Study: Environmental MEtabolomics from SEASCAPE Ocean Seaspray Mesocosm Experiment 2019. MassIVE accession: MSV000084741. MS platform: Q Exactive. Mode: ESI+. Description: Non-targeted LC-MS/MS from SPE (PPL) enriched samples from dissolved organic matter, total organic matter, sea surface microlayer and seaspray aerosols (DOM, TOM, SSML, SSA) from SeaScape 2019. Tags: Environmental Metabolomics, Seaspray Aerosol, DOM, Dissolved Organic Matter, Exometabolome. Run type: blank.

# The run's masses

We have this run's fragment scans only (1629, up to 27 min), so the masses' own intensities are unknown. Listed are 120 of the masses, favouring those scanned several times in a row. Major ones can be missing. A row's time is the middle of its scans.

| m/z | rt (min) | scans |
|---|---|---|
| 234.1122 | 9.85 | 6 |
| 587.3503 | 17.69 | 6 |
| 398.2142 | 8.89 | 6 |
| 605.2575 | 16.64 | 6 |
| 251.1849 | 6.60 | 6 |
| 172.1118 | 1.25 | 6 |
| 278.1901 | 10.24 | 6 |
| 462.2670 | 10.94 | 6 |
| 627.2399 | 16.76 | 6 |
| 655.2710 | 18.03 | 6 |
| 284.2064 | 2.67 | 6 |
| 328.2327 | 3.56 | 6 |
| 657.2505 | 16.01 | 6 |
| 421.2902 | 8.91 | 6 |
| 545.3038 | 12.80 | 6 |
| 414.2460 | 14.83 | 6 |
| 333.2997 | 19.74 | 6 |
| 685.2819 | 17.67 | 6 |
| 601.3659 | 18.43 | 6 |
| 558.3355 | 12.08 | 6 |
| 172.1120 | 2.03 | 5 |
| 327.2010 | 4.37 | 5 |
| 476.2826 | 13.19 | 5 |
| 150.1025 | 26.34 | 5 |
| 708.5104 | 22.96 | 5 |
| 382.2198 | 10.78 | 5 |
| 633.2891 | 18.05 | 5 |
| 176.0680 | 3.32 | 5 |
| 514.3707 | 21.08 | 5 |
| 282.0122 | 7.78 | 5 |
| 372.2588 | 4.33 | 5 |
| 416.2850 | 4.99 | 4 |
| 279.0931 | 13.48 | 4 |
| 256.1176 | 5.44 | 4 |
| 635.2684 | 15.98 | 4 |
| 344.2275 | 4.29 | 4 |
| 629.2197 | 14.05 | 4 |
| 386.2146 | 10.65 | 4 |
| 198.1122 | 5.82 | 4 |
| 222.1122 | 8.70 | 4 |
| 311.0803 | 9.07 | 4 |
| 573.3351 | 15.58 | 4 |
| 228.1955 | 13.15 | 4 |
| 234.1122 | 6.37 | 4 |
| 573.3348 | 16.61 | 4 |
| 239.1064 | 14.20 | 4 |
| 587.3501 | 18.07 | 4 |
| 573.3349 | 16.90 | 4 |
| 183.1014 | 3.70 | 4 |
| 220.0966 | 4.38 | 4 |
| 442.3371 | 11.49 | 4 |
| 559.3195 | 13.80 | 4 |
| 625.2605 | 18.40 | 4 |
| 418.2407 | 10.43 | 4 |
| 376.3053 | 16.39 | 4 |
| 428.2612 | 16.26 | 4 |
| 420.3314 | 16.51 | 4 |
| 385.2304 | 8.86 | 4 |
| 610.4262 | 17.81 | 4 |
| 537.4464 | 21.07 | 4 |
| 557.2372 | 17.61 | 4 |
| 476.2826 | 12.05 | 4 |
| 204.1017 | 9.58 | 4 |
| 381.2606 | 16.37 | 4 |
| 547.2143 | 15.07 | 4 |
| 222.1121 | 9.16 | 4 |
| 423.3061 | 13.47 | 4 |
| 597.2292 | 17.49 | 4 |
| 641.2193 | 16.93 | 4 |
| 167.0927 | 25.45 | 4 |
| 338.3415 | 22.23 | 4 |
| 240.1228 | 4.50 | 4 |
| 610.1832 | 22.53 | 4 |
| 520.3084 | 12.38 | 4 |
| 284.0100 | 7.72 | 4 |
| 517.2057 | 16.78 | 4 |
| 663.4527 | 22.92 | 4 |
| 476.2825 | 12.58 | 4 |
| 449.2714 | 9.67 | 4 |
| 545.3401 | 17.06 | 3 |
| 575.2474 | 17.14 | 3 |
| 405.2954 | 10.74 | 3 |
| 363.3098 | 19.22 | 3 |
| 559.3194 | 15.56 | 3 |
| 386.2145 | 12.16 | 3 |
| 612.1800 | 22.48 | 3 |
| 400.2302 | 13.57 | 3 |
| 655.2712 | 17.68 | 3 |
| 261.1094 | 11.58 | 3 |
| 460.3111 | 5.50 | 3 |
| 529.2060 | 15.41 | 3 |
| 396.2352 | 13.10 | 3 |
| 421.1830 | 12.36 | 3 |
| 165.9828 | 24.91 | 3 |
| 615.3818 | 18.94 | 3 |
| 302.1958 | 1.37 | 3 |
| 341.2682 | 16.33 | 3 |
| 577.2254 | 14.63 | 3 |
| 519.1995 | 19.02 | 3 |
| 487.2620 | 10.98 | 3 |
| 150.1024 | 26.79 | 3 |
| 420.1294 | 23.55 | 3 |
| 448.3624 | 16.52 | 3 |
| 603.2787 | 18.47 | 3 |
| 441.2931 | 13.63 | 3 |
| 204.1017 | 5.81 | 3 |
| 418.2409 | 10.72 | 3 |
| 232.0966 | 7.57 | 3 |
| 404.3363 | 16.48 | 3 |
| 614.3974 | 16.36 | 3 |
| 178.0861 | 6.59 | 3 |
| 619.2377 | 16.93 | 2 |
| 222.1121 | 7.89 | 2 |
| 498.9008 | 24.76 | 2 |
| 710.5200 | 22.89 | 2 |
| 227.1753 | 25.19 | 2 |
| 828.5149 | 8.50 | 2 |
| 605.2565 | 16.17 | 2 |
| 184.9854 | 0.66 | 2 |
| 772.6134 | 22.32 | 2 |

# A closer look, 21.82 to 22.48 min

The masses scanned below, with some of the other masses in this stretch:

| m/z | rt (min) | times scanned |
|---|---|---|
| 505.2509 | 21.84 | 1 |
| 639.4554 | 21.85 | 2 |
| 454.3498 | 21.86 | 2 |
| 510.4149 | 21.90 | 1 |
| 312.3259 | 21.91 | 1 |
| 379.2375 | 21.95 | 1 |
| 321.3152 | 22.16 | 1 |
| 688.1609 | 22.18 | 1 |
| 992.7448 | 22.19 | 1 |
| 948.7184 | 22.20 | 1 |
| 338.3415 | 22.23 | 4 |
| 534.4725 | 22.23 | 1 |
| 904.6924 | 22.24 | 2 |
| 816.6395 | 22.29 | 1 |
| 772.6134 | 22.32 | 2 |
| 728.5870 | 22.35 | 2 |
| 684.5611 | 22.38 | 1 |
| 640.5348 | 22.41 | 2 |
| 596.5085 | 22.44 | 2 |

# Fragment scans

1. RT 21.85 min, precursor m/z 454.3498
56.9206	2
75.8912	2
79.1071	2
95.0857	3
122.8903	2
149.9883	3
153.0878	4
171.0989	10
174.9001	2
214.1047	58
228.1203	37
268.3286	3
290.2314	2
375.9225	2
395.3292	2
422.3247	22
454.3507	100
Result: Ion formula probably C24H49NNaO5+.
Peak formulas, by exact mass:
  95.0857 C7H11+
  153.0878 C7H14NaO2+
  171.0989 C7H16NaO3+
  214.1047 C8H17NNaO4+
  228.1203 C9H19NNaO4+
  290.2314 C15H32NO4+ (C9H17NaO lost)
  422.3247 C23H45NNaO4+ (CH4O lost)
  454.3507 C24H49NNaO5+ (precursor)

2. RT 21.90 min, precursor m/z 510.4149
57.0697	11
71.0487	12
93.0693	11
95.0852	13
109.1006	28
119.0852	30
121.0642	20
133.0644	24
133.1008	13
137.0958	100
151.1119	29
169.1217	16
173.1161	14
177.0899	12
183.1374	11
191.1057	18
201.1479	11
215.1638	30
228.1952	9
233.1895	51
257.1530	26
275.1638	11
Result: Ion formula probably C30H56NO5+.
Peak formulas, by exact mass:
  57.0697 C4H9+
  71.0487 C4H7O+
  93.0693 C7H9+
  95.0852 C7H11+
  109.1006 C8H13+
  119.0852 C9H11+
  121.0642 C8H9O+
  133.0644 C9H9O+
  133.1008 C10H13+
  137.0958 C9H13O+
  151.1119 C10H15O+
  169.1217 C10H17O2+
  173.1161 C9H17O3+
  177.0899 C11H13O2+
  183.1374 C11H19O2+
  191.1057 C12H15O2+
  201.1479 C11H21O3+
  215.1638 C12H23O3+
  228.1952 C13H26NO2+
  233.1895 C16H25O+
  257.1530 C17H21O2+
  275.1638 C17H23O3+

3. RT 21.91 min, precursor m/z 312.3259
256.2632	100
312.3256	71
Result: Ion formula C20H42NO+; adduct and structure open.
Possible structures for C20H41NO [M+H]+ (probability):
  N-tert-butylhexadecanamide, CCCCCCCCCCCCCCCC(=O)NC(C)(C)C 0.20
  Palmitamide, N-isobutyl-, CCCCCCCCCCCCCCCC(=O)NCC(C)C 0.07
  N-butylhexadecanamide, CCCCCCCCCCCCCCCC(=O)NCCCC 0.04
  not listed 0.69
Peak formulas, by exact mass:
  256.2632 C16H34NO+ (C4H8 lost)
  312.3256 C20H42NO+ (precursor)

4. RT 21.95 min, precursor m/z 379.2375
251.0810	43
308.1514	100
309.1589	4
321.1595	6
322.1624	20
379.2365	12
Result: Ion C24H31N2O2+, likely [M+H]+ of C24H30N2O2; structure open. Likely class: Anthracenes.
Possible structures for C24H30N2O2 [M+H]+ (probability):
  1,4-bis(pentylamino)anthracene-9,10-dione, CCCCCNc1ccc(NCCCCC)c2c1C(=O)c1ccccc1C2=O 0.51
  1,4-bis(3-methylbutylamino)anthracene-9,10-dione, CC(C)CCNc1ccc(NCCC(C)C)c2c1C(=O)c1ccccc1C2=O 0.10
  not listed 0.39
Peak formulas, by exact mass:
  251.0810 C15H11N2O2+ (C9H20 lost)
  308.1514 C19H20N2O2+•
  309.1589 C19H21N2O2+ (C5H10 lost)
  321.1595 C20H21N2O2+ (C4H10 lost)
  379.2365 C24H31N2O2+ (precursor)

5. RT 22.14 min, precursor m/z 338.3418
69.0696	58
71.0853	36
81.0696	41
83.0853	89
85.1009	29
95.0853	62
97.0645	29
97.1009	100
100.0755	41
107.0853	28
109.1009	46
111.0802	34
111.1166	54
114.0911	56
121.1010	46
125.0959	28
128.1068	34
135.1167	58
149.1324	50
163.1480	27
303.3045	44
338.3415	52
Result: FA 22:1 amide, C22H43NO, [M+H]+ (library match). The chain is known only by its carbons and double bonds. (fatty acid amide).
Peak formulas, by exact mass:
  69.0696 C5H9+
  71.0853 C5H11+
  81.0696 C6H9+
  83.0853 C6H11+
  85.1009 C6H13+
  95.0853 C7H11+
  97.0645 C6H9O+
  97.1009 C7H13+
  100.0755 C5H10NO+
  107.0853 C8H11+
  109.1009 C8H13+
  111.0802 C7H11O+
  111.1166 C8H15+
  114.0911 C6H12NO+
  121.1010 C9H13+
  125.0959 C8H13O+
  128.1068 C7H14NO+
  135.1167 C10H15+
  149.1324 C11H17+
  163.1480 C12H19+
  303.3045 C22H39+ (H2O + NH3 lost)
  338.3415 C22H44NO+ (precursor)

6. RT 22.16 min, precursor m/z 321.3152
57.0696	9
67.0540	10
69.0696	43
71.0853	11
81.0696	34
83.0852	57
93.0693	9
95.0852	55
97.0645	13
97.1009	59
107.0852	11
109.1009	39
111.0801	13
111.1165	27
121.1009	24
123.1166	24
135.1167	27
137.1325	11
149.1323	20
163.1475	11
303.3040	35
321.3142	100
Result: Comes out with scan 5, and the two masses fit one molecule, C22H43NO, as [M+H]+ there and [M+H-NH3]+ here. So this ion is probably C22H41O+.
Peak formulas, by exact mass:
  57.0696 C4H9+
  67.0540 C5H7+
  69.0696 C5H9+
  71.0853 C5H11+
  81.0696 C6H9+
  83.0852 C6H11+
  93.0693 C7H9+
  95.0852 C7H11+
  97.0645 C6H9O+
  97.1009 C7H13+
  107.0852 C8H11+
  109.1009 C8H13+
  111.0801 C7H11O+
  111.1165 C8H15+
  121.1009 C9H13+
  123.1166 C9H15+ (C13H26O lost)
  135.1167 C10H15+ (C12H26O lost)
  137.1325 C10H17+ (C12H24O lost)
  149.1323 C11H17+ (C11H24O lost)
  163.1475 C12H19+ (C10H22O lost)
  303.3040 C22H39+ (H2O lost)
  321.3142 C22H41O+ (precursor)

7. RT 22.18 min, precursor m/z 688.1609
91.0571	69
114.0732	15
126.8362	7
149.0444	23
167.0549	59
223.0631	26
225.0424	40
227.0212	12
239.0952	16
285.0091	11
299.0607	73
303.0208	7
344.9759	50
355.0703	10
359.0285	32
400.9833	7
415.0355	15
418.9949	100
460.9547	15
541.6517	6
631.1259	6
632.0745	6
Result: Reads as siloxane background ion.

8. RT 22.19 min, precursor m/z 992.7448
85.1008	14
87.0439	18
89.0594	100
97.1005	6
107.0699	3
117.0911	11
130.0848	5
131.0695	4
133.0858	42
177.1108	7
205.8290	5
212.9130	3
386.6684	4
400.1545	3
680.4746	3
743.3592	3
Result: Ion C50H106NO17+, likely [M+NH4]+ of C50H102O17; structure open.
Possible structures for C50H102O17 [M+NH4]+ (probability):
  CCCCCCCCCCCCCCCCCCOCCOCCOCCOCCOCCOCCOCCOCCOCCOCCOCCOCCOCCOCCOCCOCCO 0.52
  CC(C)CCCCCCCCCCCCCCCOCCOCCOCCOCCOCCOCCOCCOCCOCCOCCOCCOCCOCCOCCOCCOCCO 0.04
  not listed 0.44
Peak formulas, by exact mass:
  85.1008 C6H13+
  87.0439 C4H7O2+
  89.0594 C4H9O2+
  97.1005 C7H13+
  117.0911 C6H13O2+
  131.0695 C6H11O3+
  133.0858 C6H13O3+

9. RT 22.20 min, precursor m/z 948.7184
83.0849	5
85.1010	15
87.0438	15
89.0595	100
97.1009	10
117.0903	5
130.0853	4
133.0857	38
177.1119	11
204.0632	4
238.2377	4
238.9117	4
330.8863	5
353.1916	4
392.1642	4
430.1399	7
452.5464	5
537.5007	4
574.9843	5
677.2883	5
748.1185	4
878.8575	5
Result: Ion C48H102NO16+, likely [M+NH4]+ of C48H98O16; structure open.
Possible structures for C48H98O16 [M+NH4]+ (probability):
  CCCCCCCCCCCCCCCCCCOCCOCCOCCOCCOCCOCCOCCOCCOCCOCCOCCOCCOCCOCCOCCO 0.48
  not listed 0.52
Peak formulas, by exact mass:
  83.0849 C6H11+
  85.1010 C6H13+
  87.0438 C4H7O2+
  89.0595 C4H9O2+
  97.1009 C7H13+
  117.0903 C6H13O2+
  133.0857 C6H13O3+
  177.1119 C8H17O4+

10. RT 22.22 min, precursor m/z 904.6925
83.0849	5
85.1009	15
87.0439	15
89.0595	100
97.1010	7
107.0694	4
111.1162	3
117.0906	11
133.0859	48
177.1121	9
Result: Ion C46H98NO15+, likely [M+NH4]+ of C46H94O15; structure open. Likely class: Organooxygen compounds.
Possible structures for C46H94O15 [M+NH4]+ (probability):
  CCCCCCCCCCCCCCCCCCOCCOCCOCCOCCOCCOCCOCCOCCOCCOCCOCCOCCOCCOCCO 0.48
  not listed 0.52
Peak formulas, by exact mass:
  83.0849 C6H11+
  85.1009 C6H13+
  87.0439 C4H7O2+
  89.0595 C4H9O2+
  97.1010 C7H13+
  107.0694 C4H11O3+
  117.0906 C6H13O2+
  133.0859 C6H13O3+
  177.1121 C8H17O4+

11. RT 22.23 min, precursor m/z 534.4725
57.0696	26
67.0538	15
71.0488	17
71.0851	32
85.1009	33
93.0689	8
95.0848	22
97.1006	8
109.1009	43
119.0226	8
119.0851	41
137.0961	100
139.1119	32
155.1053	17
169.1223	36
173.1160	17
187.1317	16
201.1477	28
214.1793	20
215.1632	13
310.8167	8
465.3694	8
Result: Formula candidates: C30H64NO6+, score 0.71. If right, neutral C30H60O6, [M+NH4]+. Assuming C30H64NO6+: assigned ions: 215.1632 C12H23O3+, 214.1793 C12H24NO2+, 201.1477 C11H21O3+, 187.1317 C10H19O3+, 173.1160 C9H17O3+, 169.1223 C10H17O2+, 139.1119 C9H15O+, 137.0961 C9H13O+, 119.0851 C9H11+, 109.1009 C8H13+, 97.1006 C7H13+, 95.0848 C7H11+, 93.0689 C7H9+, 85.1009 C6H13+, 71.0851 C5H11+, 71.0488 C4H7O+, 67.0538 C5H7+, 57.0696 C4H9+. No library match.

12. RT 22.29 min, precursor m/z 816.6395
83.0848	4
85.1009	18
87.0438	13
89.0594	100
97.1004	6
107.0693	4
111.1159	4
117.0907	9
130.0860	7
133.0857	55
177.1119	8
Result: Ion C42H90NO13+, likely [M+NH4]+ of C42H86O13; structure open. Likely class: Organooxygen compounds.
Possible structures for C42H86O13 [M+NH4]+ (probability):
  CCCCCCCCCCCCCCCCCCOCCOCCOCCOCCOCCOCCOCCOCCOCCOCCOCCOCCO 0.48
  CCCCCCCCC(CCCCCCCC)COCCOCCOCCOCCOCCOCCOCCOCCOCCOCCOCCOCCO 0.03
  not listed 0.49
Peak formulas, by exact mass:
  85.1009 C6H13+
  87.0438 C4H7O2+
  89.0594 C4H9O2+
  97.1004 C7H13+
  107.0693 C4H11O3+
  111.1159 C8H15+
  117.0907 C6H13O2+
  133.0857 C6H13O3+
  177.1119 C8H17O4+

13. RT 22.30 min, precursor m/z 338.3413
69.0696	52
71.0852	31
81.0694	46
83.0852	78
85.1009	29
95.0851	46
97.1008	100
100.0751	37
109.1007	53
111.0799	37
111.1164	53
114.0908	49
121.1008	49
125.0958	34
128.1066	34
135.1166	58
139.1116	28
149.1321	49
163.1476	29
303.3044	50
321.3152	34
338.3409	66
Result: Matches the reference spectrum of FA 22:1 amide: C22H43NO, ion [M+H]+. (fatty acid amide).
Peak formulas, by exact mass:
  69.0696 C5H9+
  71.0852 C5H11+
  81.0694 C6H9+
  83.0852 C6H11+
  85.1009 C6H13+
  95.0851 C7H11+
  97.1008 C7H13+
  100.0751 C5H10NO+
  109.1007 C8H13+
  111.0799 C7H11O+
  111.1164 C8H15+
  114.0908 C6H12NO+
  121.1008 C9H13+
  125.0958 C8H13O+
  128.1066 C7H14NO+
  135.1166 C10H15+
  139.1116 C9H15O+ (C13H29N lost)
  149.1321 C11H17+
  163.1476 C12H19+
  303.3044 C22H39+ (H2O + NH3 lost)
  321.3152 C22H41O+ (NH3 lost)
  338.3409 C22H44NO+ (precursor)

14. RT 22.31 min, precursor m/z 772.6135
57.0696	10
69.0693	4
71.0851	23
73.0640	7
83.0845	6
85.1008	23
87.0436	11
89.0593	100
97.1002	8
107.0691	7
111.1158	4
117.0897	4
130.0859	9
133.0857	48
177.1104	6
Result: Tentatively CCCCCCCCCCCCCCCCCCOCCOCCOCCOCCOCCOCCOCCOCCOCCOCCOCCO or a related isomer (C40H82O12, [M+NH4]+). Likely class: Organooxygen compounds.
Peak formulas, by exact mass:
  57.0696 C4H9+
  71.0851 C5H11+
  73.0640 C4H9O+
  83.0845 C6H11+
  85.1008 C6H13+
  87.0436 C4H7O2+
  89.0593 C4H9O2+
  97.1002 C7H13+
  107.0691 C4H11O3+
  133.0857 C6H13O3+

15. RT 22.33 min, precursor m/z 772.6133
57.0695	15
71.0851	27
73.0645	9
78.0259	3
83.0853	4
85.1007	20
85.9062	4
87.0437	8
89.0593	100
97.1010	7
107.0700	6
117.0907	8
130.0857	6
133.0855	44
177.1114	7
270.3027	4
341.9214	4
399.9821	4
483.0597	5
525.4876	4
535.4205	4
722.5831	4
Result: Tentatively CCCCCCCCCCCCCCCCCCOCCOCCOCCOCCOCCOCCOCCOCCOCCOCCOCCO or a related isomer (C40H82O12, [M+NH4]+). Likely class: Organooxygen compounds.
Peak formulas, by exact mass:
  57.0695 C4H9+
  71.0851 C5H11+
  73.0645 C4H9O+
  85.1007 C6H13+
  87.0437 C4H7O2+
  89.0593 C4H9O2+
  97.1010 C7H13+
  107.0700 C4H11O3+
  117.0907 C6H13O2+
  133.0855 C6H13O3+
  177.1114 C8H17O4+

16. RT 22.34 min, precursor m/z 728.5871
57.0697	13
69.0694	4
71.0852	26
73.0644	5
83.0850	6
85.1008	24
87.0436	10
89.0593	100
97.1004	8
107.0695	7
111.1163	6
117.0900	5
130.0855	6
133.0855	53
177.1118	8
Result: Tentatively CCCCCCCCCCCCCCCCCCOCCOCCOCCOCCOCCOCCOCCOCCOCCOCCO or a related isomer (C38H78O11, [M+NH4]+). Likely class: Organooxygen compounds.
Peak formulas, by exact mass:
  57.0697 C4H9+
  69.0694 C5H9+
  71.0852 C5H11+
  73.0644 C4H9O+
  83.0850 C6H11+
  85.1008 C6H13+
  87.0436 C4H7O2+
  97.1004 C7H13+
  107.0695 C4H11O3+
  111.1163 C8H15+
  117.0900 C6H13O2+

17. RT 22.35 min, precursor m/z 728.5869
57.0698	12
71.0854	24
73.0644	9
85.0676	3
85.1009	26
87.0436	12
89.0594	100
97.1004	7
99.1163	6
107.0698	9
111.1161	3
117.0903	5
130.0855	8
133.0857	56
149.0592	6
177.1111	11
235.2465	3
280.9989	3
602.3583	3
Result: Tentatively CCCCCCCCCCCCCCCCCCOCCOCCOCCOCCOCCOCCOCCOCCOCCOCCO or a related isomer (C38H78O11, [M+NH4]+). Likely class: Organooxygen compounds.
Peak formulas, by exact mass:
  57.0698 C4H9+
  71.0854 C5H11+
  73.0644 C4H9O+
  85.1009 C6H13+
  87.0436 C4H7O2+
  97.1004 C7H13+
  99.1163 C7H15+
  107.0698 C4H11O3+
  117.0903 C6H13O2+
  149.0592 C9H9O2+

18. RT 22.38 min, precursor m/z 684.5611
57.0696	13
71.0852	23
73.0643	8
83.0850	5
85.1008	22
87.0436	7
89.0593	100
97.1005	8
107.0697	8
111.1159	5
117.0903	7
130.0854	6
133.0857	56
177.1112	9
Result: Tentatively CCCCCCCCCCCCCCCCCCOCCOCCOCCOCCOCCOCCOCCOCCOCCO or a related isomer (C36H74O10, [M+NH4]+). Likely class: Organooxygen compounds.
Peak formulas, by exact mass:
  57.0696 C4H9+
  71.0852 C5H11+
  73.0643 C4H9O+
  83.0850 C6H11+
  85.1008 C6H13+
  87.0436 C4H7O2+
  97.1005 C7H13+
  107.0697 C4H11O3+
  111.1159 C8H15+
  117.0903 C6H13O2+

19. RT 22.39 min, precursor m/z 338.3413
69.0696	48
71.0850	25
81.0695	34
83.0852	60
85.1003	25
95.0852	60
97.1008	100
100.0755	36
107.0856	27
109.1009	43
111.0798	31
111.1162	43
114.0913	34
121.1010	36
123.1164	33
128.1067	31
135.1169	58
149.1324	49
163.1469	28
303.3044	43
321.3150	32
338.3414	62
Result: [M+H]+ of FA 22:1 amide, C22H43NO; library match, given at the level the spectrum supports. (fatty acid amide).
Peak formulas, by exact mass:
  69.0696 C5H9+
  71.0850 C5H11+
  81.0695 C6H9+
  83.0852 C6H11+
  85.1003 C6H13+
  95.0852 C7H11+
  97.1008 C7H13+
  100.0755 C5H10NO+
  107.0856 C8H11+
  109.1009 C8H13+
  111.0798 C7H11O+
  111.1162 C8H15+
  114.0913 C6H12NO+
  121.1010 C9H13+
  123.1164 C9H15+
  128.1067 C7H14NO+
  135.1169 C10H15+
  149.1324 C11H17+
  163.1469 C12H19+
  303.3044 C22H39+ (H2O + NH3 lost)
  321.3150 C22H41O+ (NH3 lost)
  338.3414 C22H44NO+ (precursor)

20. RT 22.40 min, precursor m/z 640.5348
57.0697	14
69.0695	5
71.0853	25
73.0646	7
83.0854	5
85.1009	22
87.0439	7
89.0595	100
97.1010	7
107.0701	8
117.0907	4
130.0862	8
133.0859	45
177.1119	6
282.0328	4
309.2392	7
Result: Tentatively CCCCCCCCCCCCCCCCCCOCCOCCOCCOCCOCCOCCOCCOCCO or a related isomer (C34H70O9, [M+NH4]+). Likely class: Organooxygen compounds.
Peak formulas, by exact mass:
  57.0697 C4H9+
  69.0695 C5H9+
  71.0853 C5H11+
  73.0646 C4H9O+
  83.0854 C6H11+
  85.1009 C6H13+
  87.0439 C4H7O2+
  97.1010 C7H13+
  107.0701 C4H11O3+
  117.0907 C6H13O2+

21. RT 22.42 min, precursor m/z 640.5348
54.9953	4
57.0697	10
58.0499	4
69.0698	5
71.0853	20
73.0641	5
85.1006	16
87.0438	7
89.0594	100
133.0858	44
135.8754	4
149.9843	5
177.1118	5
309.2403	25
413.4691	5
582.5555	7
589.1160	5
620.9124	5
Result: Tentatively CCCCCCCCCCCCCCCCCCOCCOCCOCCOCCOCCOCCOCCOCCO or a related isomer (C34H70O9, [M+NH4]+). Likely class: Organooxygen compounds.
Peak formulas, by exact mass:
  57.0697 C4H9+
  69.0698 C5H9+
  71.0853 C5H11+
  73.0641 C4H9O+
  85.1006 C6H13+
  87.0438 C4H7O2+

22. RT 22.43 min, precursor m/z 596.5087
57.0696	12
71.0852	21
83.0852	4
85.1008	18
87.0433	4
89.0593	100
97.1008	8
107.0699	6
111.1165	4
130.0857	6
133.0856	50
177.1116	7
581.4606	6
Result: Ion C32H70NO8+, likely [M+NH4]+ of C32H66O8; structure open. Likely class: Organooxygen compounds.
Possible structures for C32H66O8 [M+NH4]+ (probability):
  CCCCCCCCCCCCCCCCCCOCCOCCOCCOCCOCCOCCOCCO 0.51
  not listed 0.49
Peak formulas, by exact mass:
  57.0696 C4H9+
  71.0852 C5H11+
  83.0852 C6H11+
  85.1008 C6H13+
  87.0433 C4H7O2+
  97.1008 C7H13+
  107.0699 C4H11O3+
  111.1165 C8H15+

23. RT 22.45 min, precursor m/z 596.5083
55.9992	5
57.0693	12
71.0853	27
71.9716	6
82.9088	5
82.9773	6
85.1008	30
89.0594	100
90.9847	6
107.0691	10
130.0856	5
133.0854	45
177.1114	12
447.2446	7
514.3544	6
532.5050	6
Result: Ion C32H70NO8+, likely [M+NH4]+ of C32H66O8; structure open. Likely class: Organooxygen compounds.
Possible structures for C32H66O8 [M+NH4]+ (probability):
  CCCCCCCCCCCCCCCCCCOCCOCCOCCOCCOCCOCCOCCO 0.49
  not listed 0.51
Peak formulas, by exact mass:
  57.0693 C4H9+
  71.0853 C5H11+
  85.1008 C6H13+
  107.0691 C4H11O3+

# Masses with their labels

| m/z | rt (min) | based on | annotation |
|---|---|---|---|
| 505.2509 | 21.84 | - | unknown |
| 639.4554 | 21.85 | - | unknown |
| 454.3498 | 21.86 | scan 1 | tentatively C24H49NNaO5+ |
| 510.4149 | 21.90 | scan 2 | tentatively C30H56NO5+ |
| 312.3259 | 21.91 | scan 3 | C20H42NO+ |
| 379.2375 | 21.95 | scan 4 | probably C24H30N2O2 [M+H]+ |
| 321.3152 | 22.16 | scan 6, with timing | probably [M+H-NH3]+ of the molecule that gives 338.3415 (putatively FA 22:1 amide), usually a lab contaminant |
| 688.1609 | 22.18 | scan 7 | probably a siloxane background ion |
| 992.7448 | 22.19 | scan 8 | probably C50H102O17 [M+NH4]+ |
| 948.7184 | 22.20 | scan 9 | probably C48H98O16 [M+NH4]+ |
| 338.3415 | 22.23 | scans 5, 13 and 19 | putatively FA 22:1 amide, C22H43NO [M+H]+, usually a lab contaminant |
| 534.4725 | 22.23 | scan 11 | unknown |
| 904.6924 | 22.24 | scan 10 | probably C46H94O15 [M+NH4]+ |
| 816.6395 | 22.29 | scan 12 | probably C42H86O13 [M+NH4]+ |
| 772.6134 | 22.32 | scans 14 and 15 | tentatively CCCCCCCCCCCCCCCCCCOCCOCCOCCOCCOCCOCCOCCOCCOCCOCCOCCO or an isomer, C40H82O12 [M+NH4]+, usually a lab contaminant |
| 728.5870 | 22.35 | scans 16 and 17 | tentatively CCCCCCCCCCCCCCCCCCOCCOCCOCCOCCOCCOCCOCCOCCOCCOCCO or an isomer, C38H78O11 [M+NH4]+, usually a lab contaminant |
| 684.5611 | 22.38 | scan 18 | tentatively CCCCCCCCCCCCCCCCCCOCCOCCOCCOCCOCCOCCOCCOCCOCCO or an isomer, C36H74O10 [M+NH4]+, usually a lab contaminant |
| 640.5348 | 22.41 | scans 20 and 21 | tentatively CCCCCCCCCCCCCCCCCCOCCOCCOCCOCCOCCOCCOCCOCCO or an isomer, C34H70O9 [M+NH4]+, usually a lab contaminant |
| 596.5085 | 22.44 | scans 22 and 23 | probably C32H66O8 [M+NH4]+ |

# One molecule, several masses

- At 22.23 min, 2 masses probably come from one molecule, putatively FA 22:1 amide (C22H43NO), usually a lab contaminant: 338.3415 [M+H]+ and 321.3152 [M+H-NH3]+.